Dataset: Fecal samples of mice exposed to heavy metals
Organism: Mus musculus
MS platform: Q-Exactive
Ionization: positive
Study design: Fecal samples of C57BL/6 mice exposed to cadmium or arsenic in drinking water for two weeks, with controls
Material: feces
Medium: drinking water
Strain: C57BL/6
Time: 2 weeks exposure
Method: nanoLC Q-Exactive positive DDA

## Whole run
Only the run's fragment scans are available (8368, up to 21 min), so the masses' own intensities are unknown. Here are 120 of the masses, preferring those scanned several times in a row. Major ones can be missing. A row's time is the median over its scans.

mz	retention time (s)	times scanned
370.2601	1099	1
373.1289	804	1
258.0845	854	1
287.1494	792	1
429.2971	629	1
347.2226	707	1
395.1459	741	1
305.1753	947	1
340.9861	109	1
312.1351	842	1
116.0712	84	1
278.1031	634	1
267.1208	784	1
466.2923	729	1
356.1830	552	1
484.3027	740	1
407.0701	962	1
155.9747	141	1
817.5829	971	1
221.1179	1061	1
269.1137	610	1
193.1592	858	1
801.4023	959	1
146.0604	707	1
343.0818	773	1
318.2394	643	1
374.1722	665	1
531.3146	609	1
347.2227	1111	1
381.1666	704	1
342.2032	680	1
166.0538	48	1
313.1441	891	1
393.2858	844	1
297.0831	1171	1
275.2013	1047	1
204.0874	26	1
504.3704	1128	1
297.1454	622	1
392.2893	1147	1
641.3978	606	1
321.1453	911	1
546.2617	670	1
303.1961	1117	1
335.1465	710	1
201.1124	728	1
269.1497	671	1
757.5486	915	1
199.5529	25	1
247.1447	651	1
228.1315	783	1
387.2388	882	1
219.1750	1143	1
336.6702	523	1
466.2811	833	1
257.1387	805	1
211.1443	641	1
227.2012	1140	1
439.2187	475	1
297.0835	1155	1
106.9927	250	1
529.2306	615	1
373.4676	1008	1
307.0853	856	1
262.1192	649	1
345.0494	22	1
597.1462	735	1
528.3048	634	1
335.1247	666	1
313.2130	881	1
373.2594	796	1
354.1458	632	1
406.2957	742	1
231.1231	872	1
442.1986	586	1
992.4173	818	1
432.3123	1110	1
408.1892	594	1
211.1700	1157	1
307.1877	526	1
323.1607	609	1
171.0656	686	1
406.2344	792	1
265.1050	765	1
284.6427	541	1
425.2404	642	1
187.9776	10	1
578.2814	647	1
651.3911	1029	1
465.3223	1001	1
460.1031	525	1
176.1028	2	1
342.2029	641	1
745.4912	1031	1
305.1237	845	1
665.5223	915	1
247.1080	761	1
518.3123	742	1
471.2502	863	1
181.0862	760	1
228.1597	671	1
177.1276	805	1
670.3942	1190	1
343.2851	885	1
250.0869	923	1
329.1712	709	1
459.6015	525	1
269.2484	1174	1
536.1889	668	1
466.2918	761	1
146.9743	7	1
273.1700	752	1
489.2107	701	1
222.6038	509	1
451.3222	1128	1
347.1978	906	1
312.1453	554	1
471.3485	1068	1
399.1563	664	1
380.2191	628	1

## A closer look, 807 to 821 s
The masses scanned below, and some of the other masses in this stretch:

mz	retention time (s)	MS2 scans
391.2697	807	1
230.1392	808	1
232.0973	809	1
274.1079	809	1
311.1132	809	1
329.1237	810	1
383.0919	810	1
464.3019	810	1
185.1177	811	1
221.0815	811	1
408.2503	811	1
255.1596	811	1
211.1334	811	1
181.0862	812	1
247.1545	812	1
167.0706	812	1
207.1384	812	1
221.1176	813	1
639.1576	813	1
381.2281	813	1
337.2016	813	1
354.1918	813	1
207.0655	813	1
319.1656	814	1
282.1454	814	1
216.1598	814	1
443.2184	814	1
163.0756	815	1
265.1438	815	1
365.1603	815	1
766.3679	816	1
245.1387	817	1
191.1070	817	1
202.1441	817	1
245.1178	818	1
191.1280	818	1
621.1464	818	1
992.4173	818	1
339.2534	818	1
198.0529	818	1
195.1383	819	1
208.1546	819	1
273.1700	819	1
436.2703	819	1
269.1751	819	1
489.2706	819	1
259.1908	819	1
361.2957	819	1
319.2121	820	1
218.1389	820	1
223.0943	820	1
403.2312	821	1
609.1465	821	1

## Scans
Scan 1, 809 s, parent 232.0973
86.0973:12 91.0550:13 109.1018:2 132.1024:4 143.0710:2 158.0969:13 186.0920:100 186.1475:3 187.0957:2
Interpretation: Likely formula C13H13NO3 ([M+H]+, ion C13H14NO3+). Estimated probability 0.86.

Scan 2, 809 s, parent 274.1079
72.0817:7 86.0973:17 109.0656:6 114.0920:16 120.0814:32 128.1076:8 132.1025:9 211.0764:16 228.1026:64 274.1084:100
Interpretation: Fragment formulas: 228.1026 C14H14NO2+, 211.0764 C14H11O2+, 120.0814 C8H10N+, 109.0656 C7H9O+, 72.0817 C4H10N+. Likely formula C15H15NO4 ([M+H]+, ion C15H16NO4+). Estimated probability 0.90. Class: Carboxylic acids and derivatives.

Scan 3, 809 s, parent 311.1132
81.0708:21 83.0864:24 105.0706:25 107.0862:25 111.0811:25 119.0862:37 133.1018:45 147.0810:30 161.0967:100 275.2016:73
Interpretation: Assigned product ions: 161.0967 C11H13O+, 147.0810 C10H11O+, 133.1018 C10H13+, 119.0862 C9H11+, 111.0811 C7H11O+, 105.0706 C8H9+. Ion formula probably C15H19O7+. Estimated probability 0.76.

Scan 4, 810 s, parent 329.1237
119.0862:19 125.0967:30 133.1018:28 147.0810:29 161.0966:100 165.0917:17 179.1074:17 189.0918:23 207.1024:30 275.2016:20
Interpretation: Assigned ions: 207.1024 C12H15O3+, 161.0966 C11H13O+, 147.0810 C10H11O+, 125.0967 C8H13O+. Ion formula probably C15H21O8+. Estimated probability 0.63.

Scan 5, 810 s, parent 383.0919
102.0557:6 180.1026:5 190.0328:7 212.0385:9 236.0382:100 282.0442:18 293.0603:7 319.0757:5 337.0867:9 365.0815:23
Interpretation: Likely formula C16H18N2O7S ([M+H]+, ion C16H19N2O7S+). Estimated probability 0.81. Class: Carboxylic acids and derivatives.

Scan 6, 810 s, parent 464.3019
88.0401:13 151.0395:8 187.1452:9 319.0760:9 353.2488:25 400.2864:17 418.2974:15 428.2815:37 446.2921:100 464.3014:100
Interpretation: Composition C26H42NO6+; not identified further. Estimated probability 1.00.

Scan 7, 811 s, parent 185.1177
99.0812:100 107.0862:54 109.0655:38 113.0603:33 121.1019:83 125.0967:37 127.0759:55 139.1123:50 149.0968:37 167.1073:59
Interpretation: Fragment formulas: 167.1073 C10H15O2+, 121.1019 C9H13+, 99.0812 C6H11O+. Likely formula C10H16O3 ([M+H]+, ion C10H17O3+). Estimated probability 0.84.

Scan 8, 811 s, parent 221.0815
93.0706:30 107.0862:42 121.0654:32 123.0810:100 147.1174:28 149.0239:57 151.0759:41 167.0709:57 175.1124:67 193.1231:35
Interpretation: Fragments: 167.0709 C9H11O3+, 151.0759 C9H11O2+, 149.0239 C8H5O3+, 123.0810 C8H11O+, 121.0654 C8H9O+, 107.0862 C8H11+. Composition C12H13O4+; not identified further. Estimated probability 0.98.

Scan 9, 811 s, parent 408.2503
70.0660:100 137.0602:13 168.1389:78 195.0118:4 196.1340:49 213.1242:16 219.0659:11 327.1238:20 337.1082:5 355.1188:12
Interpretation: Assigned product ions: 168.1389 C10H18NO+, 70.0660 C4H8N+. Likely formula C21H33N3O5 ([M+H]+, ion C21H34N3O5+). Estimated probability 0.96.
Possible structures for C21H33N3O5 [M+H]+ (probability):
  CC(C)CCC(=O)N1CCCC1C(=O)N1CCCC1C(=O)N1CCCC1C(=O)O (in silico) 20%
  not listed 80%

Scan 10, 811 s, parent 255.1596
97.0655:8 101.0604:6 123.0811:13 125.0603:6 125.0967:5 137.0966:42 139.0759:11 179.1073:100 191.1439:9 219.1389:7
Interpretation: Assigned product ions: 179.1073 C11H15O2+, 137.0966 C9H13O+. Composition C14H23O4+; not identified further. Estimated probability 1.00.

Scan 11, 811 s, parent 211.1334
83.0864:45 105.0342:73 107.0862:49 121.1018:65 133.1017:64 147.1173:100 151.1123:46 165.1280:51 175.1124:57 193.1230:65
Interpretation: Assigned ions: 193.1230 C12H17O2+, 147.1173 C11H15+, 121.1018 C9H13+, 105.0342 C7H5O+. Likely formula C12H18O3 ([M+H]+, ion C12H19O3+). Estimated probability 0.84.

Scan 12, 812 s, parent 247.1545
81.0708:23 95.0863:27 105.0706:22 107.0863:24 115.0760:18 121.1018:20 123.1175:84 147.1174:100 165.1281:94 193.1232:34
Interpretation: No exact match. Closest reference: FA 12:2;O2 ([M+H]+ 229.1434), shifted by +18.0106 (+H2O). That gives C12H23O5+. The formula is firmer than the structure.

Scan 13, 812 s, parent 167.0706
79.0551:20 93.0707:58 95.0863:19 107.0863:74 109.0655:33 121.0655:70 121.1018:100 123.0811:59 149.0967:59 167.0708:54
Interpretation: Mass differences fit CO2 to 123.0811, CH2O2 to 121.0655, C2H2O3 to 93.0707. Composition C9H11O3+; not identified further. Estimated probability 1.00.

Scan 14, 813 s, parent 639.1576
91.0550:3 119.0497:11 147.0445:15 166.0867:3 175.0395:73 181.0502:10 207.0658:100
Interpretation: Peaks explained: 207.0658 C11H11O4+, 181.0502 C9H9O4+, 175.0395 C10H7O3+, 147.0445 C9H7O2+, 119.0497 C8H7O+. Composition C28H31O17+; not identified further. Estimated probability 0.99.

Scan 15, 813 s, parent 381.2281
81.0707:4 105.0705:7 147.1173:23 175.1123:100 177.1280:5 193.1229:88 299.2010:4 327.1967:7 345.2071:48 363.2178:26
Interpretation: Fragments: 363.2178 C21H31O5+, 345.2071 C21H29O4+, 327.1967 C21H27O3+, 193.1229 C12H17O2+, 175.1123 C12H15O+, 147.1173 C11H15+. Likely formula C21H32O6 ([M+H]+, ion C21H33O6+). Estimated probability 0.74.

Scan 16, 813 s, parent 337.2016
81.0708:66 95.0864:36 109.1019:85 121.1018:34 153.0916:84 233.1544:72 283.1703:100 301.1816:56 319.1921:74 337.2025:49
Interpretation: Fragment formulas: 283.1703 C19H23O2+, 109.1019 C8H13+. Composition C19H29O5+; not identified further. Estimated probability 0.98.

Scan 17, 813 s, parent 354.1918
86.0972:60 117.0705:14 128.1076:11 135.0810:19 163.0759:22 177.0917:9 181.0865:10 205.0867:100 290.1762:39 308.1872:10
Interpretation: Fragments: 290.1762 C17H24NO3+, 205.0867 C12H13O3+, 86.0972 C5H12N+. Composition C18H28NO6+; not identified further. Estimated probability 1.00. Class: Carboxylic acids and derivatives.

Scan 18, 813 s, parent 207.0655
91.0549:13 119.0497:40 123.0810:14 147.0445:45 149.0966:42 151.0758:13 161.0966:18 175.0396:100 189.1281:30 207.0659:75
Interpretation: Mass differences fit CH4O to 175.0396, C2H4O2 to 147.0445. Ion formula probably C11H11O4+. This spectrum alone may not be enough to confirm it. Estimated probability 0.53.

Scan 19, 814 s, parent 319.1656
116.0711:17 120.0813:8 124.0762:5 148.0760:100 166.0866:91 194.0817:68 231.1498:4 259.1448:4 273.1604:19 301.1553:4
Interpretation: Fragment formulas: 194.0817 C10H12NO3+, 166.0866 C9H12NO2+, 148.0760 C9H10NO+. Likely formula C17H22N2O4 ([M+H]+, ion C17H23N2O4+). Estimated probability 0.86.

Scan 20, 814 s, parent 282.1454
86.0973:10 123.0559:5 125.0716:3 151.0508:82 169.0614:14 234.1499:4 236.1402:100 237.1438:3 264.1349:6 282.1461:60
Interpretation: Assigned ions: 236.1402 C12H18N3O2+, 169.0614 C7H9N2O3+, 151.0508 C7H7N2O2+. Likely formula C13H19N3O4 ([M+H]+, ion C13H20N3O4+). Estimated probability 0.97. Class: Carboxylic acids and derivatives.
Possible structures for C13H19N3O4 [M+H]+ (probability):
  CCC(C)C(NC(=O)c1cc(N)cc(N)c1O)C(=O)O (in silico) 12%
  not listed 88%

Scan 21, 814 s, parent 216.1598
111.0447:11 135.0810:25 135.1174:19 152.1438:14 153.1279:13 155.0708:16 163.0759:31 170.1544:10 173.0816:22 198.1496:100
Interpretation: Mass differences fit H2O to 198.1496, CH2O2 + H2O to 152.1438. Peaks explained: 198.1496 C11H20NO2+, 135.1174 C10H15+, 135.0810 C9H11O+. Likely formula C11H21NO3 ([M+H]+, ion C11H22NO3+). Estimated probability 0.76.

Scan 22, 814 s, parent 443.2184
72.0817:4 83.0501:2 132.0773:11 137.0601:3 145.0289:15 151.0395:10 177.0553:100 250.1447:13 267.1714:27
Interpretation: Peaks explained: 267.1714 C14H23N2O3+, 250.1447 C14H20NO3+, 177.0553 C10H9O3+, 145.0289 C9H5O2+. Composition C24H31N2O6+; not identified further. Estimated probability 0.95. Class: Cinnamic acids and derivatives.

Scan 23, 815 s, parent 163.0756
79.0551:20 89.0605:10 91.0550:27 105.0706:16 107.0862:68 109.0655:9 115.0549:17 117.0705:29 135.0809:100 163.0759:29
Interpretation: Assigned ions: 135.0809 C9H11O+, 117.0705 C9H9+, 107.0862 C8H11+. Composition C10H11O2+; not identified further. Estimated probability 1.00.

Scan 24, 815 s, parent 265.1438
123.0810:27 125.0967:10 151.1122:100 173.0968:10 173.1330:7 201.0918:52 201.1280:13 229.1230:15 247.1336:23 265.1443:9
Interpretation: Fragments: 201.0918 C13H13O2+, 151.1122 C10H15O+. Composition C15H21O4+; not identified further. Estimated probability 1.00.

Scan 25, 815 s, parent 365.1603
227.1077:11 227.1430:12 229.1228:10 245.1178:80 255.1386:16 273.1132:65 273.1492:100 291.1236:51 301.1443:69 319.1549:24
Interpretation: Likely formula C19H24O7 ([M+H]+, ion C19H25O7+). Estimated probability 0.87.

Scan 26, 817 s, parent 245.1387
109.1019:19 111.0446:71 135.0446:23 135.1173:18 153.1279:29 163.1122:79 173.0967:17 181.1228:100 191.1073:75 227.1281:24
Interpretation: Fragments: 191.1073 C12H15O2+, 181.1228 C11H17O2+, 163.1122 C11H15O+. Likely formula C12H20O5 ([M+H]+, ion C12H21O5+). Estimated probability 0.97.
Possible structures for C12H20O5 [M+H]+ (probability):
  4-Oxododecanedioic acid, O=C(O)CCCCCCCC(=O)CCC(=O)O 18%
  not listed 82%

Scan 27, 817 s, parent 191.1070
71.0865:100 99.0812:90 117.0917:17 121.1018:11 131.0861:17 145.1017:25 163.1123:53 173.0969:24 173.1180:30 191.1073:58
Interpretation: Assigned ions: 173.0969 C12H13O+, 163.1123 C11H15O+, 145.1017 C11H13+, 131.0861 C10H11+, 99.0812 C6H11O+, 71.0865 C5H11+. Composition C12H15O2+; not identified further. Estimated probability 0.99.

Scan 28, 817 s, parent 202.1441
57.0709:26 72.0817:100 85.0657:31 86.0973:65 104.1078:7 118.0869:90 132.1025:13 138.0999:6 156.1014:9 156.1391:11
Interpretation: Fragment formulas: 132.1025 C6H14NO2+, 118.0869 C5H12NO2+, 86.0973 C5H12N+, 85.0657 C5H9O+, 72.0817 C4H10N+, 57.0709 C4H9+. Likely formula C10H19NO3 ([M+H]+, ion C10H20NO3+). Estimated probability 0.97.

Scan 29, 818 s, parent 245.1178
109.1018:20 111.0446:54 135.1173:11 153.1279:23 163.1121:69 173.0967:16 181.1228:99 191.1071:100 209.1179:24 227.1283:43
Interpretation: Composition C15H17O3+; not identified further. Estimated probability 0.98.

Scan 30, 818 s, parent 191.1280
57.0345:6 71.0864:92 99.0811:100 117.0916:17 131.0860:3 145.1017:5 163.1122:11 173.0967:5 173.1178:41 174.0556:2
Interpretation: Fragment formulas: 173.1178 C9H17O3+, 117.0916 C6H13O2+, 99.0811 C6H11O+, 71.0864 C5H11+. Likely formula C9H18O4 ([M+H]+, ion C9H19O4+). Estimated probability 0.98.
Possible structures for C9H18O4 [M+H]+ (probability):
  [(2R)-2,3-dihydroxypropyl] hexanoate, CCCCCC(=O)OCC(O)CO 49%
  not listed 51%

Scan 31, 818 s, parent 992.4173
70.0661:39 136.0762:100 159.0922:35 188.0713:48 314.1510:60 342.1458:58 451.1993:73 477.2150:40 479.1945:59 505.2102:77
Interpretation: Marker ions: 136.0762 tyrosine immonium. Level 3: C50H57N9O13 | [M+H]+ | Legumenin or isomer | CC(C)C1NC(=O)C2NC(=O)C(Cc3ccc(O)cc3)NC(=O)C3CCCN3C(=O)C3CC(Oc4ccc(cc4)CC(NC1=O)C(=O)NC(C(C)O)C(=O)NC(C(=O)O)Cc1cn2c2ccccc12)C(=O)N3

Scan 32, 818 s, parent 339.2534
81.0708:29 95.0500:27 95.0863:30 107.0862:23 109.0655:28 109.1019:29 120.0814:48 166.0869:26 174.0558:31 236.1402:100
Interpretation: Low-mass fragments fit 120.0814 C8H10N+, 109.1019 C8H13+, 109.0655 C7H9O+, 95.0863 C7H11+, 81.0708 C6H9+. No confident formula. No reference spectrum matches.

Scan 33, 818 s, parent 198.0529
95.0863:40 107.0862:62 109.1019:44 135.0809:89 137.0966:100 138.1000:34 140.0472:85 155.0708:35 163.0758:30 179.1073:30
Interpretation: No confident formula. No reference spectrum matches.

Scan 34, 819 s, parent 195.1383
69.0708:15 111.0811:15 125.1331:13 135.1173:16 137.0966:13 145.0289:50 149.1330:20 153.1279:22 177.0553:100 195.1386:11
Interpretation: Mass differences fit C2H2O to 153.1279, CH2O2 to 149.1330, C2H4O2 to 135.1173. Composition C12H19O2+; not identified further. Much of the strong signal is not assigned to this ion.

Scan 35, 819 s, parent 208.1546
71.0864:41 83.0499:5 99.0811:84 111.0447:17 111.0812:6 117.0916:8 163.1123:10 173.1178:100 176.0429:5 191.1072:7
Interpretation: Comes out with scan 30, and together they fit one molecule, C9H18O4, as [M+H]+ there and [M+NH4]+ here. Mass differences fit H2O + NH3 to 173.1178. Tentatively [(2R)-2,3-dihydroxypropyl] hexanoate, CCCCCC(=O)OCC(O)CO (C9H18O4, [M+NH4]+). Estimated probability 0.52. Class: Glycerolipids.
Possible structures for C9H18O4 [M+NH4]+ (probability):
  [(2R)-2,3-dihydroxypropyl] hexanoate, CCCCCC(=O)OCC(O)CO 52%
  not listed 48%

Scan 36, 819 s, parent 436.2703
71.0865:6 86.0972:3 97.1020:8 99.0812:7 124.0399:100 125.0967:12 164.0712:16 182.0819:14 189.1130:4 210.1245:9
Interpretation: Fragments: 182.0819 C9H12NO3+, 164.0712 C9H10NO2+, 125.0967 C8H13O+, 124.0399 C6H6NO2+, 99.0812 C6H11O+, 97.1020 C7H13+. Ion formula probably C24H38NO6+. Estimated probability 0.59.

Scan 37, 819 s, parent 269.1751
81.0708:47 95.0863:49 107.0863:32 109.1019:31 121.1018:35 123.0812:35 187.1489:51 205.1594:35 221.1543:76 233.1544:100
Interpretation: Assigned ions: 233.1544 C15H21O2+, 221.1543 C14H21O2+. Ion C15H25O4+; neutral C15H24O4, RDBE 4; structure open.

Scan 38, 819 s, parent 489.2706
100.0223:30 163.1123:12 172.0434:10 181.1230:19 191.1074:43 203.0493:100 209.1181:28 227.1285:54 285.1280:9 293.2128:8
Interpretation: Assigned ions: 227.1285 C12H19O4+, 191.1074 C12H15O2+. Composition C24H41O10+; not identified further. Estimated probability 1.00.

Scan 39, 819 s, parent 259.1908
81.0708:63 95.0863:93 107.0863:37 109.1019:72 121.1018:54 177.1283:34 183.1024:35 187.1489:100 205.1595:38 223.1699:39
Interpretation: Likely formula C14H26O4 ([M+H]+, ion C14H27O4+). Estimated probability 0.92.

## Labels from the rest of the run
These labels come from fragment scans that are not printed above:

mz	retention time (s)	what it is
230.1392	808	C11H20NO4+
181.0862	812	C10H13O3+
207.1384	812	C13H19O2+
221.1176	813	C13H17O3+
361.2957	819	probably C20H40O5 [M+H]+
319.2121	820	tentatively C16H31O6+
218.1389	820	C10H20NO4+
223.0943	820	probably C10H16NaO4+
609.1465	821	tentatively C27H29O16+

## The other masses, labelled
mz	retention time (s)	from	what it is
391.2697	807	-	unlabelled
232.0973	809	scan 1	probably C13H13NO3 [M+H]+
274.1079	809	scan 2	probably C15H15NO4 [M+H]+
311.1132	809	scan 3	tentatively C15H19O7+
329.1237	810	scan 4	tentatively C15H21O8+
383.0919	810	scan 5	probably C16H18N2O7S [M+H]+
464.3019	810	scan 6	C26H42NO6+
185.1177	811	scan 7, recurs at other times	probably C10H16O3 [M+H]+ (perhaps background, or a peak's tail)
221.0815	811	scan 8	C12H13O4+
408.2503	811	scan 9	probably C21H33N3O5 [M+H]+
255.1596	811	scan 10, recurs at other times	C14H23O4+ (perhaps background, or a peak's tail)
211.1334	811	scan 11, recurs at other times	probably C12H18O3 [M+H]+ (perhaps background, or a peak's tail)
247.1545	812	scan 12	C12H23O5+
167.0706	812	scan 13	C9H11O3+
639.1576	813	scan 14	C28H31O17+
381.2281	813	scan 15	probably C21H32O6 [M+H]+
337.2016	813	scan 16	C19H29O5+
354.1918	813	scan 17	C18H28NO6+
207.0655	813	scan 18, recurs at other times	tentatively C11H11O4+ (perhaps background, or a peak's tail)
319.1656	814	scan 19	probably C17H22N2O4 [M+H]+
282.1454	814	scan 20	probably C13H19N3O4 [M+H]+
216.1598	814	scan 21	probably C11H21NO3 [M+H]+
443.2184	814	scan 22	C24H31N2O6+
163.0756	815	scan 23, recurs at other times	C10H11O2+ (perhaps background, or a peak's tail)
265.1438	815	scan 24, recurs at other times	C15H21O4+ (perhaps background, or a peak's tail)
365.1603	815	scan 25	probably C19H24O7 [M+H]+
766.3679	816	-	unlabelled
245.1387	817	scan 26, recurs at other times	probably C12H20O5 [M+H]+ (perhaps background, or a peak's tail)
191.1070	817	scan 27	C12H15O2+
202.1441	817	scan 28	probably C10H19NO3 [M+H]+
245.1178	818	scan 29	C15H17O3+
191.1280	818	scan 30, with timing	probably [M+H]+ of the molecule that gives 208.1546 (tentatively [(2R)-2,3-dihydroxypropyl] hexanoate)
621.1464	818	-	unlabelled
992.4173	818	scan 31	tentatively Legumenin or an isomer, C50H57N9O13 [M+H]+
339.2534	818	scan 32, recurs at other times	unlabelled (perhaps background, or a peak's tail)
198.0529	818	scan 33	unlabelled
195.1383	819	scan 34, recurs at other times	probably C12H19O2+ (the spectrum may be mixed) (perhaps background, or a peak's tail)
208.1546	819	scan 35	tentatively [(2R)-2,3-dihydroxypropyl] hexanoate, C9H18O4 [M+NH4]+
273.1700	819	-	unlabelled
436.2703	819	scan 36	tentatively C24H38NO6+
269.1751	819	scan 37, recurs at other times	C15H25O4+ (perhaps background, or a peak's tail)
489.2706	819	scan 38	C24H41O10+
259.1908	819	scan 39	probably C14H26O4 [M+H]+
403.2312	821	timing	probably [2M+Na]+ of the molecule that gives 208.1546 (tentatively [(2R)-2,3-dihydroxypropyl] hexanoate)

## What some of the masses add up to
- At 819 s, 3 masses probably come from one molecule, tentatively [(2R)-2,3-dihydroxypropyl] hexanoate (C9H18O4): 208.1546 [M+NH4]+, 191.1280 [M+H]+ and 403.2312 [2M+Na]+.